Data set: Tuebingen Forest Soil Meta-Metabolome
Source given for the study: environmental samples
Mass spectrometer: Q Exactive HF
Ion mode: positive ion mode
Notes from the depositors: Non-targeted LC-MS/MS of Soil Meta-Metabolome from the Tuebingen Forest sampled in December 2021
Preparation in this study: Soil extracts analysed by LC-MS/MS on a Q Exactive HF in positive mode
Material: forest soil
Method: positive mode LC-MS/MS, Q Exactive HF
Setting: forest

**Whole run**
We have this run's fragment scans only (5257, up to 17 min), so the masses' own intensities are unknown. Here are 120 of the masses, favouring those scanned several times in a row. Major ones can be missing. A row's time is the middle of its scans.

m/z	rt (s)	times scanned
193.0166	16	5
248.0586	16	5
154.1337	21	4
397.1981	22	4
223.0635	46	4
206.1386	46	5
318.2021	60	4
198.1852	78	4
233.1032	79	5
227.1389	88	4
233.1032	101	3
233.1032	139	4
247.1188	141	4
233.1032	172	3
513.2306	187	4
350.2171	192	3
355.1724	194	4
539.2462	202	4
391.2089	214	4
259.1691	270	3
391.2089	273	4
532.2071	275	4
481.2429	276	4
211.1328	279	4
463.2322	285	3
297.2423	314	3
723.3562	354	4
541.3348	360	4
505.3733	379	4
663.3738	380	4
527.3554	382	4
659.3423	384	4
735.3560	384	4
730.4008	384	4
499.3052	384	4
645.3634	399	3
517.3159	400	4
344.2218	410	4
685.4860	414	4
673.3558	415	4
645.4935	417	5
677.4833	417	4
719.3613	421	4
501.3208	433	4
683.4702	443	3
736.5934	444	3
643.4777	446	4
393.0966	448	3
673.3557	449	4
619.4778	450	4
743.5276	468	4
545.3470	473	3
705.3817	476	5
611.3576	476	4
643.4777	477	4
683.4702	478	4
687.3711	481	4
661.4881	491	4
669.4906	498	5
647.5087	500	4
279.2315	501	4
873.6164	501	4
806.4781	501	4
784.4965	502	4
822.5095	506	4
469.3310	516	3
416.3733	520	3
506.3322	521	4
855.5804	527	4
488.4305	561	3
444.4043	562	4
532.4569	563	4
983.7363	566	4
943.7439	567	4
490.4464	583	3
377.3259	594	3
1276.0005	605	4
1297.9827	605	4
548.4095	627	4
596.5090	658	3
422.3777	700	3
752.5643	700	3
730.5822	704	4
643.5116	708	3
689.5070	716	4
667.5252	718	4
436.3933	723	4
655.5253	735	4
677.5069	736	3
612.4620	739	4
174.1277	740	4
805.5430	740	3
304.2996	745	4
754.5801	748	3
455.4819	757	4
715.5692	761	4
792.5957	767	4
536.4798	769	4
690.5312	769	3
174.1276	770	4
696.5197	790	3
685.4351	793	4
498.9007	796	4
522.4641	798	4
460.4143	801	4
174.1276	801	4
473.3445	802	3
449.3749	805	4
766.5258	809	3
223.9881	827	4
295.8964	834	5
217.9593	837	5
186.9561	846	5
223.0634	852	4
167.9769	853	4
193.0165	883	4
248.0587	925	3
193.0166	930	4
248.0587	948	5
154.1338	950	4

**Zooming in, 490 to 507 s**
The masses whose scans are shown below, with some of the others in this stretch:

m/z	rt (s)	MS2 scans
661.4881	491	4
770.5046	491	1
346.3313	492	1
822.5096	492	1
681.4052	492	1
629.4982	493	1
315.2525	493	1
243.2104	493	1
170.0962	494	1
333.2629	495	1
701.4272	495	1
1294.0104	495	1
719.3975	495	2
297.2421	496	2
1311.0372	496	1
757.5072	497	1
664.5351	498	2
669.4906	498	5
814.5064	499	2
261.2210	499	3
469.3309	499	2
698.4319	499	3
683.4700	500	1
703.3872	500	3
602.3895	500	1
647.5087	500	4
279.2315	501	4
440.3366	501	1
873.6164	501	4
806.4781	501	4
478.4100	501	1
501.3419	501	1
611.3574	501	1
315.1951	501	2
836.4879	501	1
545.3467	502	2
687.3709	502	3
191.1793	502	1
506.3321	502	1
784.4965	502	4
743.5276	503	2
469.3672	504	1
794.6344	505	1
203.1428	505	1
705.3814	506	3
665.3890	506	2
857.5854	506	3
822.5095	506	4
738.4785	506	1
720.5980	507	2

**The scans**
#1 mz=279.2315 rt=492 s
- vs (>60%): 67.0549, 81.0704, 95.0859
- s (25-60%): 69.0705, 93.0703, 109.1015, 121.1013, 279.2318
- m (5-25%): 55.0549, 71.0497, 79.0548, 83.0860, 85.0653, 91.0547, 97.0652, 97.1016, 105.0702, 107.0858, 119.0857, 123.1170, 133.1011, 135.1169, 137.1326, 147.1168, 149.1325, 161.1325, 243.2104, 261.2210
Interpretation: The ion is C18H31O2+. (p = 1.00). Likely class: Fatty Acyls.
Peak assignments:
  55.0549 = C4H7+
  67.0549 = C5H7+
  69.0705 = C5H9+
  71.0497 = C4H7O+
  79.0548 = C6H7+
  81.0704 = C6H9+
  83.0860 = C6H11+
  85.0653 = C5H9O+
  91.0547 = C7H7+
  93.0703 = C7H9+
  95.0859 = C7H11+
  97.0652 = C6H9O+
  97.1016 = C7H13+
  105.0702 = C8H9+
  107.0858 = C8H11+
  109.1015 = C8H13+
  119.0857 = C9H11+
  137.1326 = C10H17+
  149.1325 = C11H17+
  161.1325 = C12H17+
  243.2104 = C18H27+
  261.2210 = C18H29O+
  279.2318 = C18H31O2+ precursor

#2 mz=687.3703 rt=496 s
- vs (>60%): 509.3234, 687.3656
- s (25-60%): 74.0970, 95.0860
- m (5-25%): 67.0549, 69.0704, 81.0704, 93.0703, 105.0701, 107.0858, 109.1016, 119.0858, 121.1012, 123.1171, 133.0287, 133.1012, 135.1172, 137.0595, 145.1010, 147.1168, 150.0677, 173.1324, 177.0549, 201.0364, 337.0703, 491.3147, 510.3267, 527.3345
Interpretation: Fragments with one fitting formula: 173.1324 C13H17+, 119.0858 C9H11+, 109.1016 C8H13+, 107.0858 C8H11+, 105.0701 C8H9+, 95.0860 C7H11+, 93.0703 C7H9+, 81.0704 C6H9+, 69.0704 C5H9+.

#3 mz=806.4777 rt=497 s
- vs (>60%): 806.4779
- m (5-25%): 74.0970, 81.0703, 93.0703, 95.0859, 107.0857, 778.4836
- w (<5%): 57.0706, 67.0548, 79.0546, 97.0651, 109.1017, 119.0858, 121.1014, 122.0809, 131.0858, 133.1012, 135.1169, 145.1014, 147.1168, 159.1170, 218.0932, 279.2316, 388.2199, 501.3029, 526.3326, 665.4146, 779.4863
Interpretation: Mass differences fit CO to 778.4836. Fragments with one fitting formula: 122.0809 C4H12NO3+, 119.0858 C9H11+, 109.1017 C8H13+, 107.0857 C8H11+, 97.0651 C6H9O+, 95.0859 C7H11+, 93.0703 C7H9+, 81.0703 C6H9+, 79.0546 C6H7+, 74.0970 C4H12N+.

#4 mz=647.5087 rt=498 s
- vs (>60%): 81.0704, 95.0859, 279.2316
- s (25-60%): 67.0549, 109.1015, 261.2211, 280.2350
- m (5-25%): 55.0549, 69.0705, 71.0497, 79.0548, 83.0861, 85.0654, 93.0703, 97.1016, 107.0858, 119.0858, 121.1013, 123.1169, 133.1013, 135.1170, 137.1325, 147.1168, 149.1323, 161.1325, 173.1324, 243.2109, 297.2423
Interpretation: Ion formula probably C36H71O9+. This ion alone may not settle the call. (p = 0.90).
Peak assignments:
  55.0549 = C4H7+
  67.0549 = C5H7+
  69.0705 = C5H9+
  71.0497 = C4H7O+
  79.0548 = C6H7+
  81.0704 = C6H9+
  83.0861 = C6H11+
  85.0654 = C5H9O+
  93.0703 = C7H9+
  95.0859 = C7H11+
  97.1016 = C7H13+
  107.0858 = C8H11+
  109.1015 = C8H13+
  119.0858 = C9H11+
  137.1325 = C10H17+
  149.1323 = C11H17+
  161.1325 = C12H17+
  173.1324 = C13H17+
  243.2109 = C18H27+
  261.2211 = C18H29O+
  279.2316 = C18H31O2+
  297.2423 = C18H33O3+

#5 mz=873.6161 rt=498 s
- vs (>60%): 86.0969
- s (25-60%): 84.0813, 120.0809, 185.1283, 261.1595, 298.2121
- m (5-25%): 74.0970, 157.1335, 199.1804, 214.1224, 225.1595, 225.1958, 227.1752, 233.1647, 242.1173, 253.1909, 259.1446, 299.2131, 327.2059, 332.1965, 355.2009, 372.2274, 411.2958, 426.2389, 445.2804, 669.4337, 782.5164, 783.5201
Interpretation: Fragments with one fitting formula: 157.1335 C8H17N2O+, 120.0809 C8H10N+, 86.0969 C5H12N+, 84.0813 C5H10N+, 74.0970 C4H12N+. Commonly read as 120.0809 (phenylalanine immonium), 86.0969 (leucine or isoleucine immonium), 84.0813 (lysine or pipecolate immonium), though other structures fit.

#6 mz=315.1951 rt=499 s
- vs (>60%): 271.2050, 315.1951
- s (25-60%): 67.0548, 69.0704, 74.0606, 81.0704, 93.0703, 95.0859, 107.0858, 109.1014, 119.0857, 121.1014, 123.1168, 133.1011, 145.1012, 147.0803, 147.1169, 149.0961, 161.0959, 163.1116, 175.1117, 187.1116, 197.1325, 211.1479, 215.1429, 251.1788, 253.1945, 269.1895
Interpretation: Ion C20H27O3+, likely [M+H]+ of C20H26O3; structure open. (p = 0.71).
Peak assignments:
  67.0548 = C5H7+
  69.0704 = C5H9+
  81.0704 = C6H9+
  93.0703 = C7H9+
  95.0859 = C7H11+
  107.0858 = C8H11+
  109.1014 = C8H13+
  119.0857 = C9H11+
  147.0803 = C10H11O+
  149.0961 = C10H13O+
  161.0959 = C11H13O+
  163.1116 = C11H15O+
  175.1117 = C12H15O+
  187.1116 = C13H15O+
  197.1325 = C15H17+
  211.1479 = C16H19+
  215.1429 = C15H19O+
  251.1788 = C19H23+
  253.1945 = C19H25+
  269.1895 = C19H25O+
  271.2050 = C19H27O+
  315.1951 = C20H27O3+ precursor

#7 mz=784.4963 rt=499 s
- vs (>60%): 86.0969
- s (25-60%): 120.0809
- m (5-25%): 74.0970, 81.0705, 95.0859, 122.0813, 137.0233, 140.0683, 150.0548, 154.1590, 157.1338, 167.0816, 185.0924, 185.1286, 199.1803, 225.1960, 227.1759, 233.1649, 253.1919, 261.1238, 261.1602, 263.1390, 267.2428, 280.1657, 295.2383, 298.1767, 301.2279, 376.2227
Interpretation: Fragments with one fitting formula: 167.0816 C8H11N2O2+, 157.1338 C8H17N2O+, 154.1590 C10H20N+, 150.0548 C8H8NO2+, 122.0813 C4H12NO3+, 120.0809 C8H10N+, 95.0859 C7H11+, 86.0969 C5H12N+. Commonly read as 120.0809 (phenylalanine immonium), 86.0969 (leucine or isoleucine immonium), though other structures fit.

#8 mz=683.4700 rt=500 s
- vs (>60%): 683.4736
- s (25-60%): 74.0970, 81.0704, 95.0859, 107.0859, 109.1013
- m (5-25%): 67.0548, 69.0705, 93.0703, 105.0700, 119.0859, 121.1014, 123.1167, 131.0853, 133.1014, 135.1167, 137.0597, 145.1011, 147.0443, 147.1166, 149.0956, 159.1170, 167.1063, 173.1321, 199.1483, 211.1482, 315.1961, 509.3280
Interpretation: Fragments with one fitting formula: 119.0859 C9H11+, 109.1013 C8H13+, 107.0859 C8H11+, 105.0700 C8H9+, 95.0859 C7H11+, 93.0703 C7H9+, 81.0704 C6H9+, 74.0970 C4H12N+.

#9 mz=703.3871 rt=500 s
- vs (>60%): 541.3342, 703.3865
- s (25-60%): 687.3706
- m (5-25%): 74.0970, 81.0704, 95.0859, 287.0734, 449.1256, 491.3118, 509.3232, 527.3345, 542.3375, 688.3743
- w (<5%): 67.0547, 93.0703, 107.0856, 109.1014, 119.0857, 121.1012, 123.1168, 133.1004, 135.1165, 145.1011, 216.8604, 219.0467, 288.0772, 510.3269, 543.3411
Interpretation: Ion C33H60NaO14+, likely [M+Na]+ of C33H60O14; structure open. This ion alone may not settle the call. (p = 0.73).
Peak assignments:
  67.0547 = C5H7+
  81.0704 = C6H9+
  93.0703 = C7H9+
  95.0859 = C7H11+
  107.0856 = C8H11+
  109.1014 = C8H13+
  119.0857 = C9H11+
  287.0734 = C10H16NaO8+
  449.1256 = C16H26NaO13+
  541.3342 = C27H50NaO9+
  703.3865 = C33H60NaO14+ precursor

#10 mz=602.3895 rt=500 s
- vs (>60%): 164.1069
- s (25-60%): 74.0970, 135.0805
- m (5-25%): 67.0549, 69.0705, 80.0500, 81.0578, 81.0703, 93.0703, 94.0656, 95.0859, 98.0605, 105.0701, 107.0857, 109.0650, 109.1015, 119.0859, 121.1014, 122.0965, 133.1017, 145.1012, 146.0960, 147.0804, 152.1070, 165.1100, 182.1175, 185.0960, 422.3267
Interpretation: Mass differences fit C6H12O6 to 422.3267. Fragments with one fitting formula: 164.1069 C10H14NO+, 152.1070 C9H14NO+, 135.0805 C9H11O+, 122.0965 C8H12N+, 119.0859 C9H11+, 109.1015 C8H13+, 109.0650 C7H9O+, 107.0857 C8H11+, 105.0701 C8H9+, 98.0605 C5H8NO+, 95.0859 C7H11+, 94.0656 C6H8N+, 93.0703 C7H9+, 81.0703 C6H9+, 80.0500 C5H6N+.

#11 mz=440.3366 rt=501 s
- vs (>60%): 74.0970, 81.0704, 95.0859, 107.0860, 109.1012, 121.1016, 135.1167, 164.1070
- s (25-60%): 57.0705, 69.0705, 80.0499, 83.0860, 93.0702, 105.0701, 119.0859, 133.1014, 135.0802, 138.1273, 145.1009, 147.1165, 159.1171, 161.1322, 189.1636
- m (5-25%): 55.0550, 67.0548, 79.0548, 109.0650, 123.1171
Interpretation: The ion is C25H46NO5+. (p = 0.98).
Peak assignments:
  55.0550 = C4H7+
  57.0705 = C4H9+
  67.0548 = C5H7+
  69.0705 = C5H9+
  79.0548 = C6H7+
  81.0704 = C6H9+
  83.0860 = C6H11+
  93.0702 = C7H9+
  95.0859 = C7H11+
  105.0701 = C8H9+
  107.0860 = C8H11+
  109.0650 = C7H9O+
  109.1012 = C8H13+
  119.0859 = C9H11+
  135.0802 = C9H11O+
  161.1322 = C12H17+
  164.1070 = C10H14NO+
  189.1636 = C14H21+

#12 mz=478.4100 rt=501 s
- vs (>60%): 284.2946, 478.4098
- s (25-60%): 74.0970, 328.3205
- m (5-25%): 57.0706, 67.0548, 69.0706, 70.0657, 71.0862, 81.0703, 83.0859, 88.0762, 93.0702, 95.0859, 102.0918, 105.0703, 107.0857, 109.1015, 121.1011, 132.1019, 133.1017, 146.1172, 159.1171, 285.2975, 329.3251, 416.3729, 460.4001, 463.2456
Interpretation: Formula only (level 4): C26H55NO6, [M+H]+.
Peak assignments:
  57.0706 = C4H9+
  67.0548 = C5H7+
  69.0706 = C5H9+
  70.0657 = C4H8N+
  71.0862 = C5H11+
  74.0970 = C4H12N+
  81.0703 = C6H9+
  83.0859 = C6H11+
  88.0762 = C4H10NO+
  93.0702 = C7H9+
  95.0859 = C7H11+
  102.0918 = C5H12NO+
  105.0703 = C8H9+
  107.0857 = C8H11+
  109.1015 = C8H13+
  132.1019 = C6H14NO2+
  146.1172 = C7H16NO2+
  284.2946 = C18H38NO+
  328.3205 = C20H42NO2+
  416.3729 = C24H50NO4+
  460.4001 = C26H54NO5+
  478.4098 = C26H56NO6+ precursor

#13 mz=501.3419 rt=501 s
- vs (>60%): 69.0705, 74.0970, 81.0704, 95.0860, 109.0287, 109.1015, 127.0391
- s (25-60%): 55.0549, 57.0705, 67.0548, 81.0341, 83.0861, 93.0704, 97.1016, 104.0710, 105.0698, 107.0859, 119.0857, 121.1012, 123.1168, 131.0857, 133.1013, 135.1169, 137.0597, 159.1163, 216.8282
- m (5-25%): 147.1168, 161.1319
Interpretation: Fragments with one fitting formula: 127.0391 C6H7O3+, 119.0857 C9H11+, 109.1015 C8H13+, 109.0287 C6H5O2+, 107.0859 C8H11+, 105.0698 C8H9+, 104.0710 C4H10NO2+, 97.1016 C7H13+, 95.0860 C7H11+, 93.0704 C7H9+, 83.0861 C6H11+, 81.0704 C6H9+.

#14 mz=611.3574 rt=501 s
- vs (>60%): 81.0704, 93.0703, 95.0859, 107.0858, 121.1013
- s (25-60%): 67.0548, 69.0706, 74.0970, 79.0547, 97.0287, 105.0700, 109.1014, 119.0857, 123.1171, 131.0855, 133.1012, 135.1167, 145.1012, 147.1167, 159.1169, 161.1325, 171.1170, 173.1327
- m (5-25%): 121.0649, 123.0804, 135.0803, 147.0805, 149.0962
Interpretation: Fragments with one fitting formula: 173.1327 C13H17+, 171.1170 C13H15+, 161.1325 C12H17+, 149.0962 C10H13O+, 135.0803 C9H11O+, 123.0804 C8H11O+, 121.0649 C8H9O+, 119.0857 C9H11+, 109.1014 C8H13+, 107.0858 C8H11+, 105.0700 C8H9+, 97.0287 C5H5O2+, 95.0859 C7H11+, 93.0703 C7H9+, 81.0704 C6H9+, 79.0547 C6H7+.

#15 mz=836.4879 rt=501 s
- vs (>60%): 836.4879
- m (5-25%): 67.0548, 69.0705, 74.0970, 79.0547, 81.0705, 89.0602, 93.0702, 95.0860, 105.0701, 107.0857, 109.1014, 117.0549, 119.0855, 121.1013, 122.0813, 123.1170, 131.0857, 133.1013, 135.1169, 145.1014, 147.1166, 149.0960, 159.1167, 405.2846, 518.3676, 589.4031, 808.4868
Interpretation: Fragments with one fitting formula: 149.0960 C10H13O+, 122.0813 C4H12NO3+, 119.0855 C9H11+, 117.0549 C5H9O3+, 109.1014 C8H13+, 107.0857 C8H11+, 105.0701 C8H9+, 95.0860 C7H11+, 93.0702 C7H9+, 89.0602 C4H9O2+, 79.0547 C6H7+. Commonly read as 89.0602 (polyethylene glycol unit), though other structures fit.

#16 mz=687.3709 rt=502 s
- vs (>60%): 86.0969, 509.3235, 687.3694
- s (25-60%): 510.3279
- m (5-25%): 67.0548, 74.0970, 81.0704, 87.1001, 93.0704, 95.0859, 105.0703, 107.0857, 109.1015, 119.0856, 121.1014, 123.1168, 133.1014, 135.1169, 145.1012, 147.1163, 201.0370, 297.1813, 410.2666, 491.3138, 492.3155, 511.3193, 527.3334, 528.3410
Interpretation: Fragments with one fitting formula: 119.0856 C9H11+, 109.1015 C8H13+, 107.0857 C8H11+, 105.0703 C8H9+, 95.0859 C7H11+, 93.0704 C7H9+, 86.0969 C5H12N+, 81.0704 C6H9+. Commonly read as 86.0969 (leucine or isoleucine immonium), though other structures fit.

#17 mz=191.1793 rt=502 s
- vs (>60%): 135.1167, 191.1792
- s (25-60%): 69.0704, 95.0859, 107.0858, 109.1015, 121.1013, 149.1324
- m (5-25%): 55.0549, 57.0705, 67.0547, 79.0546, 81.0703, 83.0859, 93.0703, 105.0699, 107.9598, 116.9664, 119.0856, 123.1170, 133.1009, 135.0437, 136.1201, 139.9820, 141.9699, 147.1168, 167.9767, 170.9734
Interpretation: The ion is C14H23+. (p = 1.00).
Peak assignments:
  55.0549 = C4H7+
  57.0705 = C4H9+
  67.0547 = C5H7+
  69.0704 = C5H9+
  79.0546 = C6H7+
  81.0703 = C6H9+
  83.0859 = C6H11+
  93.0703 = C7H9+
  95.0859 = C7H11+
  105.0699 = C8H9+
  107.0858 = C8H11+
  109.1015 = C8H13+
  119.0856 = C9H11+
  149.1324 = C11H17+
  191.1792 = C14H23+ precursor

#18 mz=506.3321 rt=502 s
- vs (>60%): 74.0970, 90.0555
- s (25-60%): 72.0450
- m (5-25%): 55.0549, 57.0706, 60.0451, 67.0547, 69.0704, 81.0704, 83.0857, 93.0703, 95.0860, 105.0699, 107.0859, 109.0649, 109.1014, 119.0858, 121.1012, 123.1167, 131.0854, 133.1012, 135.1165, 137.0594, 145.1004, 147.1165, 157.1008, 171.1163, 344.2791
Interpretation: Mass differences fit C6H10O5 to 344.2791. Fragments with one fitting formula: 157.1008 C12H13+, 119.0858 C9H11+, 109.1014 C8H13+, 109.0649 C7H9O+, 107.0859 C8H11+, 105.0699 C8H9+, 95.0860 C7H11+, 93.0703 C7H9+, 90.0555 C3H8NO2+, 83.0857 C6H11+, 81.0704 C6H9+, 67.0547 C5H7+.

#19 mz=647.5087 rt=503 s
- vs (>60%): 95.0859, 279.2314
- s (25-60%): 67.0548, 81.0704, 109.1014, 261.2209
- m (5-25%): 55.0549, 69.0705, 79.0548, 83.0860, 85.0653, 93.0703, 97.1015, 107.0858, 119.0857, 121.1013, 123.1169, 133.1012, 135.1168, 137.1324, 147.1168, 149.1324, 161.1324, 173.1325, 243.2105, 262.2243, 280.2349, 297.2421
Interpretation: Ion formula probably C36H71O9+. This ion alone may not settle the call. (p = 0.60).
Peak assignments:
  55.0549 = C4H7+
  67.0548 = C5H7+
  69.0705 = C5H9+
  79.0548 = C6H7+
  81.0704 = C6H9+
  83.0860 = C6H11+
  85.0653 = C5H9O+
  93.0703 = C7H9+
  95.0859 = C7H11+
  97.1015 = C7H13+
  107.0858 = C8H11+
  109.1014 = C8H13+
  119.0857 = C9H11+
  137.1324 = C10H17+
  149.1324 = C11H17+
  161.1324 = C12H17+
  173.1325 = C13H17+
  243.2105 = C18H27+
  261.2209 = C18H29O+
  279.2314 = C18H31O2+
  297.2421 = C18H33O3+

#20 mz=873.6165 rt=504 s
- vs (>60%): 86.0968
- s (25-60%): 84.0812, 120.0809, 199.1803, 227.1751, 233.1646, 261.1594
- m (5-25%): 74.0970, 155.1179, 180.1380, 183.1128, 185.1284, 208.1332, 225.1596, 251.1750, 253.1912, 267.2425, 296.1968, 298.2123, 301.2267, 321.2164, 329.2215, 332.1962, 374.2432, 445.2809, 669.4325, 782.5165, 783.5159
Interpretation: Fragments with one fitting formula: 155.1179 C8H15N2O+, 120.0809 C8H10N+, 86.0968 C5H12N+, 84.0812 C5H10N+, 74.0970 C4H12N+. Commonly read as 120.0809 (phenylalanine immonium), 86.0968 (leucine or isoleucine immonium), 84.0812 (lysine or pipecolate immonium), though other structures fit.

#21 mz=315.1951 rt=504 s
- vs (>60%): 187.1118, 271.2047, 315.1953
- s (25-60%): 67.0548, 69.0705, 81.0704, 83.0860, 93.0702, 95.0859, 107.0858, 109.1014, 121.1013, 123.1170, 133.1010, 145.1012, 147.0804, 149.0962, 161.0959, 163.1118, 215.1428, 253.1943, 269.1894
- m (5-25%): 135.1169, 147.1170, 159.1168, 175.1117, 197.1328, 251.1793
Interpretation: Tentatively CC(C)c1ccc2c(c1)C(=O)CC1C(C)(C(=O)O)CCCC21C or a related isomer (C20H26O3, [M+H]+). (p = 0.54).
Peak assignments:
  67.0548 = C5H7+
  69.0705 = C5H9+
  81.0704 = C6H9+
  83.0860 = C6H11+
  93.0702 = C7H9+
  95.0859 = C7H11+
  107.0858 = C8H11+
  109.1014 = C8H13+
  147.0804 = C10H11O+
  149.0962 = C10H13O+
  161.0959 = C11H13O+
  163.1118 = C11H15O+
  175.1117 = C12H15O+
  187.1118 = C13H15O+
  197.1328 = C15H17+
  215.1428 = C15H19O+
  251.1793 = C19H23+
  253.1943 = C19H25+
  269.1894 = C19H25O+
  315.1953 = C20H27O3+ precursor
Structure candidates, most likely first:
  CC(C)c1ccc2c(c1)C(=O)CC1C(C)(C(=O)O)CCCC21C as [M+H]+, p=0.32
  CC(C)c1ccc2c(c1)C(OO)CC1C(C)(C(=O)O)CCCC21C as [M+H-H2O]+, p=0.14
  CC(C)c1ccc2c(c1)C(=O)CC1C(C)(OC=O)CCCC21C as [M+H]+, p=0.10
  12-Oxograndiflorenic acid, C=C1CC23CCC4C(C)(C(=O)O)CCCC4(C)C2=CC(=O)C1C3 as [M+H]+, p=0.09
  other, p=0.35

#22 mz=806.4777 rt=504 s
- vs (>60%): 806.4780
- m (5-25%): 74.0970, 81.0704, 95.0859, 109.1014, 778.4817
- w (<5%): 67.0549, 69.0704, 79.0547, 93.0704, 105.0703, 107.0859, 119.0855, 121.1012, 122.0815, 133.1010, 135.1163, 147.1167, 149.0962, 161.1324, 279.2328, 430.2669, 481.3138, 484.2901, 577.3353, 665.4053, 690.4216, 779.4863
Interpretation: Fragments with one fitting formula: 161.1324 C12H17+, 149.0962 C10H13O+, 122.0815 C4H12NO3+, 119.0855 C9H11+, 109.1014 C8H13+, 107.0859 C8H11+, 105.0703 C8H9+, 95.0859 C7H11+, 93.0704 C7H9+, 81.0704 C6H9+, 79.0547 C6H7+, 74.0970 C4H12N+.

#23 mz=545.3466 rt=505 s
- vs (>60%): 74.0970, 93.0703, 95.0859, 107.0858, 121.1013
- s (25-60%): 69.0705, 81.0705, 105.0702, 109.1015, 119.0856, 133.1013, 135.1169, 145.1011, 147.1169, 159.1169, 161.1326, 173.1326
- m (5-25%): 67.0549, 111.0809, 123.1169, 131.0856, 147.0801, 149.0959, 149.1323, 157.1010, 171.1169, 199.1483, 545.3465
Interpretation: The ion is C32H49O7+. (p = 0.93).
Peak assignments:
  67.0549 = C5H7+
  69.0705 = C5H9+
  81.0705 = C6H9+
  93.0703 = C7H9+
  95.0859 = C7H11+
  105.0702 = C8H9+
  107.0858 = C8H11+
  109.1015 = C8H13+
  111.0809 = C7H11O+
  119.0856 = C9H11+
  147.0801 = C10H11O+
  149.0959 = C10H13O+
  149.1323 = C11H17+
  157.1010 = C12H13+
  161.1326 = C12H17+
  171.1169 = C13H15+
  173.1326 = C13H17+
  199.1483 = C15H19+
  545.3465 = C32H49O7+ precursor

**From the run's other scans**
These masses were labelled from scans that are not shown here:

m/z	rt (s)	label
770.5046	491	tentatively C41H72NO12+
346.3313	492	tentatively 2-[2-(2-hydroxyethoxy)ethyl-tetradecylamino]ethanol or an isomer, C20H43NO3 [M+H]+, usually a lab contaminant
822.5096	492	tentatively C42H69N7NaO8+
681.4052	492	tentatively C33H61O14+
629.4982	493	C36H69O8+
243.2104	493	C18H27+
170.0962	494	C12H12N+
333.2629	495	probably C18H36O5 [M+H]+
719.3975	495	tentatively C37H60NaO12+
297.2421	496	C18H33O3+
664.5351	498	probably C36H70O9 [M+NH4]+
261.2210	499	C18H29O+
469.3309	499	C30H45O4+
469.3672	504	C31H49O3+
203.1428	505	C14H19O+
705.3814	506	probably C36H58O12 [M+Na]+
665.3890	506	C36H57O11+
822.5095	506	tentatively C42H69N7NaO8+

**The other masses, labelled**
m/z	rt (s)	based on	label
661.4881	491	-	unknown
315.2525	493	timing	probably [M+H-H2O]+ of the molecule that gives 333.2629 (C18H36O5)
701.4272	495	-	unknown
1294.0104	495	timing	probably [2M+H]+ of the molecule that gives 664.5351 (C36H70O9)
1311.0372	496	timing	probably [2M+NH4]+ of the molecule that gives 664.5351 (C36H70O9)
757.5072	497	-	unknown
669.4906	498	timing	probably [M+Na]+ of the molecule that gives 664.5351 (C36H70O9)
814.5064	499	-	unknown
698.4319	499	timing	probably [M+NH4]+ of the molecule that gives 703.3872 (C33H60O14)
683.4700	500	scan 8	unknown
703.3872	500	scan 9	probably C33H60O14 [M+Na]+
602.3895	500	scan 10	unknown
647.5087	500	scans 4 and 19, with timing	probably [M+H]+ of the molecule that gives 664.5351 (C36H70O9)
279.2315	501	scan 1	C18H31O2+
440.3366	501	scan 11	C25H46NO5+
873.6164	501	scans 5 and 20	unknown
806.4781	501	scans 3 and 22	unknown
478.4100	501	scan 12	probably C26H55NO6 [M+H]+
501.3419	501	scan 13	unknown
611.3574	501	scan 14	unknown
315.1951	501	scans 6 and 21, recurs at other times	tentatively CC(C)c1ccc2c(c1)C(=O)CC1C(C)(C(=O)O)CCCC21C or an isomer, C20H26O3 [M+H]+ (perhaps background, or a peak's tail)
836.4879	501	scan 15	unknown
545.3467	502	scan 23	C32H49O7+
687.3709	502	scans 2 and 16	unknown
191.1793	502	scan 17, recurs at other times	C14H23+ (perhaps background, or a peak's tail)
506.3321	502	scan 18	unknown
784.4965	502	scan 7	unknown
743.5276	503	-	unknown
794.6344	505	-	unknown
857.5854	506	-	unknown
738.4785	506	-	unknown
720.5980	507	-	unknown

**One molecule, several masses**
- At 495 s, 2 masses probably come from one molecule, C18H36O5: 333.2629 [M+H]+ and 315.2525 [M+H-H2O]+.
- At 498 s, 5 masses probably come from one molecule, C36H70O9: 664.5351 [M+NH4]+, 647.5087 [M+H]+, 669.4906 [M+Na]+, 1294.0104 [2M+H]+ and 1311.0372 [2M+NH4]+.
- At 500 s, 2 masses probably come from one molecule, C33H60O14: 703.3872 [M+Na]+ and 698.4319 [M+NH4]+.